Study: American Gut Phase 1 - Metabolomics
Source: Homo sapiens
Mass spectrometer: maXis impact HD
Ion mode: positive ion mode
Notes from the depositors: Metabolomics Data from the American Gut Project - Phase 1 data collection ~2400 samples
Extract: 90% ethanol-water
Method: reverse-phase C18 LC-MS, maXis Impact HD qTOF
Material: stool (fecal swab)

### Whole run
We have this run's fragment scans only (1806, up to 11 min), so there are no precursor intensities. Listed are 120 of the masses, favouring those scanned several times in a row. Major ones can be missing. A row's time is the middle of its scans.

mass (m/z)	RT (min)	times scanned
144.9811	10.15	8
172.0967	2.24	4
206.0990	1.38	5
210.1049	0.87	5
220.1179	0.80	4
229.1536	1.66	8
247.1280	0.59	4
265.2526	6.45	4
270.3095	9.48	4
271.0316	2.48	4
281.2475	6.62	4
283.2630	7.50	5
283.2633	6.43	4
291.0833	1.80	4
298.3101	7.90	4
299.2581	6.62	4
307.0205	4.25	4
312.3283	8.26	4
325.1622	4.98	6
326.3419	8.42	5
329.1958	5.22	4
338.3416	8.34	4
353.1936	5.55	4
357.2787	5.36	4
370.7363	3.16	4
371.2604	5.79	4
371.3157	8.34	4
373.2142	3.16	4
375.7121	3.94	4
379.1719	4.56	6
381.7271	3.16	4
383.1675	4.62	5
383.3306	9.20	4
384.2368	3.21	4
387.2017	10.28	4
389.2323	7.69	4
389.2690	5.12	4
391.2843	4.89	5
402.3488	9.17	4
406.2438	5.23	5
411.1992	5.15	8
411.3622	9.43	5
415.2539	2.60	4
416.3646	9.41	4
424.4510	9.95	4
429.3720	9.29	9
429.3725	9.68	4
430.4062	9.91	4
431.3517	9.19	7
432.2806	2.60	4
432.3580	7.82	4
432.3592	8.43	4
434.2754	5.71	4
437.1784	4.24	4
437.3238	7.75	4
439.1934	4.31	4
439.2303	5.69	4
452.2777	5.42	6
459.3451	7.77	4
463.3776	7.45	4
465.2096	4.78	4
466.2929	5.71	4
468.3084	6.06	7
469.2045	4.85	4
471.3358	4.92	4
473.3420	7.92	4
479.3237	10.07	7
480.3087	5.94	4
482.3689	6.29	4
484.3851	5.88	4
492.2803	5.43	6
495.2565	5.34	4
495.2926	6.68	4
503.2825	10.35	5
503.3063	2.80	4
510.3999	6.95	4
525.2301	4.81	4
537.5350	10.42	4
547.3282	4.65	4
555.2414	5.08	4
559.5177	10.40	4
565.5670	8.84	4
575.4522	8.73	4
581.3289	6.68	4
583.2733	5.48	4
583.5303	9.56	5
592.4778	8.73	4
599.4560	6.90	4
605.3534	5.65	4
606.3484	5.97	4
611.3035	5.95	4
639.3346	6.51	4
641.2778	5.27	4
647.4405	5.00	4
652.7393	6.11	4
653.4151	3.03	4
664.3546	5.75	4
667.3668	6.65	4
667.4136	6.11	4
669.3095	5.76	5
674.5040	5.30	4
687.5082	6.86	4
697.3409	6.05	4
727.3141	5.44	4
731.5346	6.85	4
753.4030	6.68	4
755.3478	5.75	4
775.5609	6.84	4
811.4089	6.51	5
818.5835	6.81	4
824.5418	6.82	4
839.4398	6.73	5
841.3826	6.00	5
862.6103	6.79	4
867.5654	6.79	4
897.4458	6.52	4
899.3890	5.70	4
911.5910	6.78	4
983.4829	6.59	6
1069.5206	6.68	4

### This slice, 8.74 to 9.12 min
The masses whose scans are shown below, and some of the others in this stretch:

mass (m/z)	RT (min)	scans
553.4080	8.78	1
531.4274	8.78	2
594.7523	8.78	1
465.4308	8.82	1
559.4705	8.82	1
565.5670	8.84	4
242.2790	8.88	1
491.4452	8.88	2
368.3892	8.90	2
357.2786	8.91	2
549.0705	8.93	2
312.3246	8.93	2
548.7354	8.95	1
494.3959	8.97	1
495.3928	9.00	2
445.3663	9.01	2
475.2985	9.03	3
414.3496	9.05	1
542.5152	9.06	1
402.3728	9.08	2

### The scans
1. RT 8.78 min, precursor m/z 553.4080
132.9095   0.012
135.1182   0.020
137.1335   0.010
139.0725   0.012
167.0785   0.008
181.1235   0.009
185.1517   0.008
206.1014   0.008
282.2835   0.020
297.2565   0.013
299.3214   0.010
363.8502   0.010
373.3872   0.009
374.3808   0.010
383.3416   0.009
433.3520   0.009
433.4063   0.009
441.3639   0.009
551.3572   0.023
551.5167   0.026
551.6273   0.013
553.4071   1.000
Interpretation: Ion formula probably C30H58NaO7+. This scan alone may not settle the call.

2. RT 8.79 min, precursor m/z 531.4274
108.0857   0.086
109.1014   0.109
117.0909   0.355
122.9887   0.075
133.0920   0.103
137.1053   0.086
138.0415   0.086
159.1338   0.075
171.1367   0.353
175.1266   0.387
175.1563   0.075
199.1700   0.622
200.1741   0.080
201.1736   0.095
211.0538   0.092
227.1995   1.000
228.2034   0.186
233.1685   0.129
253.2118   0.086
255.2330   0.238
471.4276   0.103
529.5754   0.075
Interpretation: Ion formula probably C30H59O7+. This scan alone may not settle the call. (p = 0.89).
Annotated peaks: m/z 109.1014 C8H13+; m/z 117.0909 C6H13O2+; m/z 199.1700 C12H23O2+; m/z 227.1995 C14H27O2+; m/z 255.2330 C16H31O2+

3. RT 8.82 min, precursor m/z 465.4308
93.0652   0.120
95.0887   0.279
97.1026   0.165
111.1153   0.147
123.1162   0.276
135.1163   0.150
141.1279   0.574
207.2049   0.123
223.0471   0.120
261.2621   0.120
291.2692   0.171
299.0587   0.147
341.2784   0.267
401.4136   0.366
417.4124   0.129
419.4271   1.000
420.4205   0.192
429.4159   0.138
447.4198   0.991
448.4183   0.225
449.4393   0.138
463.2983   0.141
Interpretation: Ion formula probably C30H57O3+. (p = 0.84).
Annotated peaks: m/z 123.1162 C9H15+; m/z 135.1163 C10H15+; m/z 141.1279 C9H17O+; m/z 291.2692 C20H35O+ (loss of C10H22O2); m/z 401.4136 C29H53+ (loss of CH2O2 + H2O); m/z 419.4271 C29H55O+ (loss of CH2O2); m/z 447.4198 C30H55O2+ (loss of H2O)

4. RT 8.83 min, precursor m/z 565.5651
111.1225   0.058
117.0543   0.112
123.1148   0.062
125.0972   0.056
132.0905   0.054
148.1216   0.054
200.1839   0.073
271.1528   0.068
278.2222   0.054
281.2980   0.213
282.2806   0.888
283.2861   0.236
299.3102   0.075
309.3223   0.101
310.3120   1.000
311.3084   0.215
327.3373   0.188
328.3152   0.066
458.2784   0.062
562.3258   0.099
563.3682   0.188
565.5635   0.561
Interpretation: [M+H]+ of C36H72N2O2; a weak lead is N-[2-(hexadecanoylamino)ethyl]octadecanamide, CCCCCCCCCCCCCCCCCC(=O)NCCNC(=O)CCCCCCCCCCCCCCC or something close to it. This scan alone may not settle the call. (p = 0.69).
Annotated peaks: m/z 282.2806 C18H36NO+; m/z 310.3120 C20H40NO+; m/z 327.3373 C20H43N2O+; m/z 565.5635 C36H73N2O2+ (precursor)

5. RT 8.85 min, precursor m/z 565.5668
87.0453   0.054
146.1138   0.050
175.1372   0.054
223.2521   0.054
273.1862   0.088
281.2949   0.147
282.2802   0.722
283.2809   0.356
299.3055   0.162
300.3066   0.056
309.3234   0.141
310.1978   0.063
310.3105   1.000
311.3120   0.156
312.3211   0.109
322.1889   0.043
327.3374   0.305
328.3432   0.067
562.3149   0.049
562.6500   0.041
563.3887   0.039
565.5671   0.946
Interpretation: Likely N-[2-(hexadecanoylamino)ethyl]octadecanamide, CCCCCCCCCCCCCCCCCC(=O)NCCNC(=O)CCCCCCCCCCCCCCC or a close isomer (C36H72N2O2, [M+H]+). (p = 0.70).
Annotated peaks: m/z 281.2949 C18H37N2+; m/z 282.2802 C18H36NO+; m/z 299.3055 C18H39N2O+; m/z 310.3105 C20H40NO+; m/z 327.3374 C20H43N2O+; m/z 565.5671 C36H73N2O2+ (precursor)

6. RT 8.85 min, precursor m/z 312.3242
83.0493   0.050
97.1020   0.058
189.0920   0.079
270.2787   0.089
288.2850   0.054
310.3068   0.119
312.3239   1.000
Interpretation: Ion formula probably C20H42NO+. This scan alone may not settle the call.

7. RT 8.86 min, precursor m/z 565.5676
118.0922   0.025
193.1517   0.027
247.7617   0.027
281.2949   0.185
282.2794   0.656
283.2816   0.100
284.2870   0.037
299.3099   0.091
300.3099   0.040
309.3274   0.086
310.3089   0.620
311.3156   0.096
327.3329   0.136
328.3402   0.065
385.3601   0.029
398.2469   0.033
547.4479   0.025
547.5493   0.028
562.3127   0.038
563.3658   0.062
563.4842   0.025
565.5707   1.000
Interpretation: Candidate ion formulas, none certain: C36H73N2O2+ 0.25. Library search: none.

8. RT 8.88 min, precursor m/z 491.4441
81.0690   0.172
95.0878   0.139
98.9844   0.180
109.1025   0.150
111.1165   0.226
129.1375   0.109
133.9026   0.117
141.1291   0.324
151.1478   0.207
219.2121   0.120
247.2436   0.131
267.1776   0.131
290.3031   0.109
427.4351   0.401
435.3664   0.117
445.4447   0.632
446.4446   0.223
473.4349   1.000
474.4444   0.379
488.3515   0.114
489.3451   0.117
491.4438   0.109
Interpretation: Ion formula probably C32H59O3+.

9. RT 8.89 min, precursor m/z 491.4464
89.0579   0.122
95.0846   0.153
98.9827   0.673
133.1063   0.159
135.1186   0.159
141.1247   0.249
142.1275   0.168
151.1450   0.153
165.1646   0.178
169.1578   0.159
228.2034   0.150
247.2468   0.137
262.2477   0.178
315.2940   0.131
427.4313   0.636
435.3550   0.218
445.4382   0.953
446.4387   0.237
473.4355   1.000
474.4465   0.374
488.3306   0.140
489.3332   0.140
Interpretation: Ion formula C32H59O3+; adduct and structure open. Some main peaks are unassigned, so the spectrum may be mixed.

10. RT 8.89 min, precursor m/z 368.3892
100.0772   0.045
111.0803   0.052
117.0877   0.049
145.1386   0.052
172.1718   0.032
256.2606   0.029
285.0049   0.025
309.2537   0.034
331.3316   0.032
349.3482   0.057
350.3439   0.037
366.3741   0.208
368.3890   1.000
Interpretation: Ion formula probably C24H50NO+.

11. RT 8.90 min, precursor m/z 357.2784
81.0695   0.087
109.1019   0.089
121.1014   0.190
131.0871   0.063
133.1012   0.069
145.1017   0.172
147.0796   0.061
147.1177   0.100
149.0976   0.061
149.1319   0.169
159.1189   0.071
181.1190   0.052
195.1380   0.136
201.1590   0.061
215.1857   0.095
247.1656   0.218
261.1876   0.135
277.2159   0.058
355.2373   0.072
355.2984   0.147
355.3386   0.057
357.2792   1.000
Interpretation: Ion formula C24H37O2+; adduct and structure open.

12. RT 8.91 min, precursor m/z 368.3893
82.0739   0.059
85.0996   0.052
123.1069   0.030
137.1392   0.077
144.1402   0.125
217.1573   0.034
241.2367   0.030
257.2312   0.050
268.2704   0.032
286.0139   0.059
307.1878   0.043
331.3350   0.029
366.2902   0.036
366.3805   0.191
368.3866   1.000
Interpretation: Ion formula probably C24H50NO+. This scan alone may not settle the call.

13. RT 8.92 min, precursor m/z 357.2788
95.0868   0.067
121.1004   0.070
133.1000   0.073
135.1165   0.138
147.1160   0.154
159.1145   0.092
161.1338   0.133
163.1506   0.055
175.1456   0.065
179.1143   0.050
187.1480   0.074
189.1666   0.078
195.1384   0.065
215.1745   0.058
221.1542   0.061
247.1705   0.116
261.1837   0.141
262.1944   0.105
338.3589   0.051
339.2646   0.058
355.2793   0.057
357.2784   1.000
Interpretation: Ion formula C24H37O2+; adduct and structure open.

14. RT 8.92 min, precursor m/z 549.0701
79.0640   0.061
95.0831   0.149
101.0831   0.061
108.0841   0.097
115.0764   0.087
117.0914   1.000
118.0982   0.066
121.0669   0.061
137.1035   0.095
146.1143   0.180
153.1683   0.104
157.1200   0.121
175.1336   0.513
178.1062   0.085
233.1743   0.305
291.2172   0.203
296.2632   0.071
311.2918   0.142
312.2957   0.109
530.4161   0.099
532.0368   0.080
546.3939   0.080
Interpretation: Small ions: 118.0982 C4H12N3O+, 117.0914 C6H13O2+. Formula: undetermined. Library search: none.

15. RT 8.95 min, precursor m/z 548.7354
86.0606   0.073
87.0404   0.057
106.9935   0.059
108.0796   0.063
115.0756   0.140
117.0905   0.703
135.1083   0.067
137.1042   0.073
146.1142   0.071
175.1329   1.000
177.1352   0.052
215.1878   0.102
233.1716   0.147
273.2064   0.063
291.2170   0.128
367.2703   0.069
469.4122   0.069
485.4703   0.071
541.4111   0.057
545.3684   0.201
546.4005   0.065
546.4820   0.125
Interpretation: Small ions: 115.0756 C6H11O2+, 86.0606 C4H8NO+. Formula: undetermined. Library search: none.

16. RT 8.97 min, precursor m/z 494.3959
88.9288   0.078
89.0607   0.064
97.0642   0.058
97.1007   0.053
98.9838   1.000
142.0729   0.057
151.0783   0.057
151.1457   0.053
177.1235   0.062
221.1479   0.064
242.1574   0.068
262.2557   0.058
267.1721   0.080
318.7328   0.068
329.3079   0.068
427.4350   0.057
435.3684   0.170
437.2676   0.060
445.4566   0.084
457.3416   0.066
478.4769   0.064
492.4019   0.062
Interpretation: Ion formula probably C26H57NO5P+. (p = 0.79).
Annotated peaks: m/z 97.0642 C6H9O+; m/z 97.1007 C7H13+; m/z 98.9838 H4O4P+; m/z 267.1721 C12H28O4P+

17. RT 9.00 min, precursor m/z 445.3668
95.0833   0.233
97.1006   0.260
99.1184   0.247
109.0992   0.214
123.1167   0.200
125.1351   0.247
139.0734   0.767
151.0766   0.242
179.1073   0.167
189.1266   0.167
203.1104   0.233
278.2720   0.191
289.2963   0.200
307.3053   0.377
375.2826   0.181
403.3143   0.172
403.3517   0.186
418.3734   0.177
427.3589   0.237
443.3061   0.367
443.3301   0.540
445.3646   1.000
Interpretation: Ion formula probably C29H49O3+.

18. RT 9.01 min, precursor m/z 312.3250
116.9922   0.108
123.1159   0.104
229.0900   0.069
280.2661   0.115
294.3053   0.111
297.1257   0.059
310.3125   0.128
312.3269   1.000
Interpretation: Ion formula probably C20H42NO+. This scan alone may not settle the call.

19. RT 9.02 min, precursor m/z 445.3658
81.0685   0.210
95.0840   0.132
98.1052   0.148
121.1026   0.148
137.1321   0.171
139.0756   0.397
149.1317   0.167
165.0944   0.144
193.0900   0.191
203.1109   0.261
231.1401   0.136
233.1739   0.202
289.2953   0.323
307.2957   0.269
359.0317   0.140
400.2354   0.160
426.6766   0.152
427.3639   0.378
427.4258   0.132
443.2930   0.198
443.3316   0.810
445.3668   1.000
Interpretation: Ion formula C29H49O3+; adduct and structure open. This scan alone may not settle the call.

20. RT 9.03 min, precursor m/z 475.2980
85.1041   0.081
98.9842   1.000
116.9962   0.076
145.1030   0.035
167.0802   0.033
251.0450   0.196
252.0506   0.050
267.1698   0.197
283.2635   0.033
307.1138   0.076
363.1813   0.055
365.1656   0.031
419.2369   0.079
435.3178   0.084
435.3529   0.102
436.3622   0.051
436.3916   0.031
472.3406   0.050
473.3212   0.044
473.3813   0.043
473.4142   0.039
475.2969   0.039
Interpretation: Ion formula probably C28H44O4P+. This scan alone may not settle the call. (p = 0.73).
Annotated peaks: m/z 98.9842 H4O4P+; m/z 419.2369 C24H36O4P+ (loss of C4H8); m/z 475.2969 C28H44O4P+ (precursor)

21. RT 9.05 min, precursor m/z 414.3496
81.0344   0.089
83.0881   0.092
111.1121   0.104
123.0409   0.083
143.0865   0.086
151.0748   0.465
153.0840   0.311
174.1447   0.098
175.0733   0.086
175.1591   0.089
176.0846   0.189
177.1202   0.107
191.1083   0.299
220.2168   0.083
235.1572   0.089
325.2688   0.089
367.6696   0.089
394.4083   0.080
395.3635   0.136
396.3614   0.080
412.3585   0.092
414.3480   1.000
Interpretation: Small ions: 81.0344 C5H5O+. Formula: undetermined. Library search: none.

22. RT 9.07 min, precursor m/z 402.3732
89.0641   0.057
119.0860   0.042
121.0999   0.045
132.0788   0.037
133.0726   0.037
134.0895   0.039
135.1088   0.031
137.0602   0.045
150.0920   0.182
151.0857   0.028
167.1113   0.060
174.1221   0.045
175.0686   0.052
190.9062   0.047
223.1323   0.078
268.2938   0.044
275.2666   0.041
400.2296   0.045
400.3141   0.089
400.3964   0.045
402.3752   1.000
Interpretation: Ion formula probably C27H48NO+. This scan alone may not settle the call.

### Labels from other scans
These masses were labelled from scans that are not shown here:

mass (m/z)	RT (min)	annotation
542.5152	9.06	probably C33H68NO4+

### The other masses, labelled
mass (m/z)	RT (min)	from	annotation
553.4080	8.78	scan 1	tentatively C30H58NaO7+
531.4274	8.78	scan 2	tentatively C30H59O7+
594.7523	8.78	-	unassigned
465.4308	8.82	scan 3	tentatively C30H57O3+
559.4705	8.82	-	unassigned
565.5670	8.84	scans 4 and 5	likely N-[2-(hexadecanoylamino)ethyl]octadecanamide or an isomer, C36H72N2O2 [M+H]+, usually a lab contaminant
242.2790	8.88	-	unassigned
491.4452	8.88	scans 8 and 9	tentatively C32H59O3+
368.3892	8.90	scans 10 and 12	tentatively C24H50NO+
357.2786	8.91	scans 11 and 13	probably C24H37O2+
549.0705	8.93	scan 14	unassigned
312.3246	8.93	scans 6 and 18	tentatively C20H42NO+
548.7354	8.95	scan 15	unassigned
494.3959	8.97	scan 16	tentatively C26H57NO5P+
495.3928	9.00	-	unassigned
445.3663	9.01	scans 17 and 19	tentatively C29H49O3+
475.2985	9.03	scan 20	tentatively C28H44O4P+
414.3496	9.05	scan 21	unassigned
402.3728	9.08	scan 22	tentatively C27H48NO+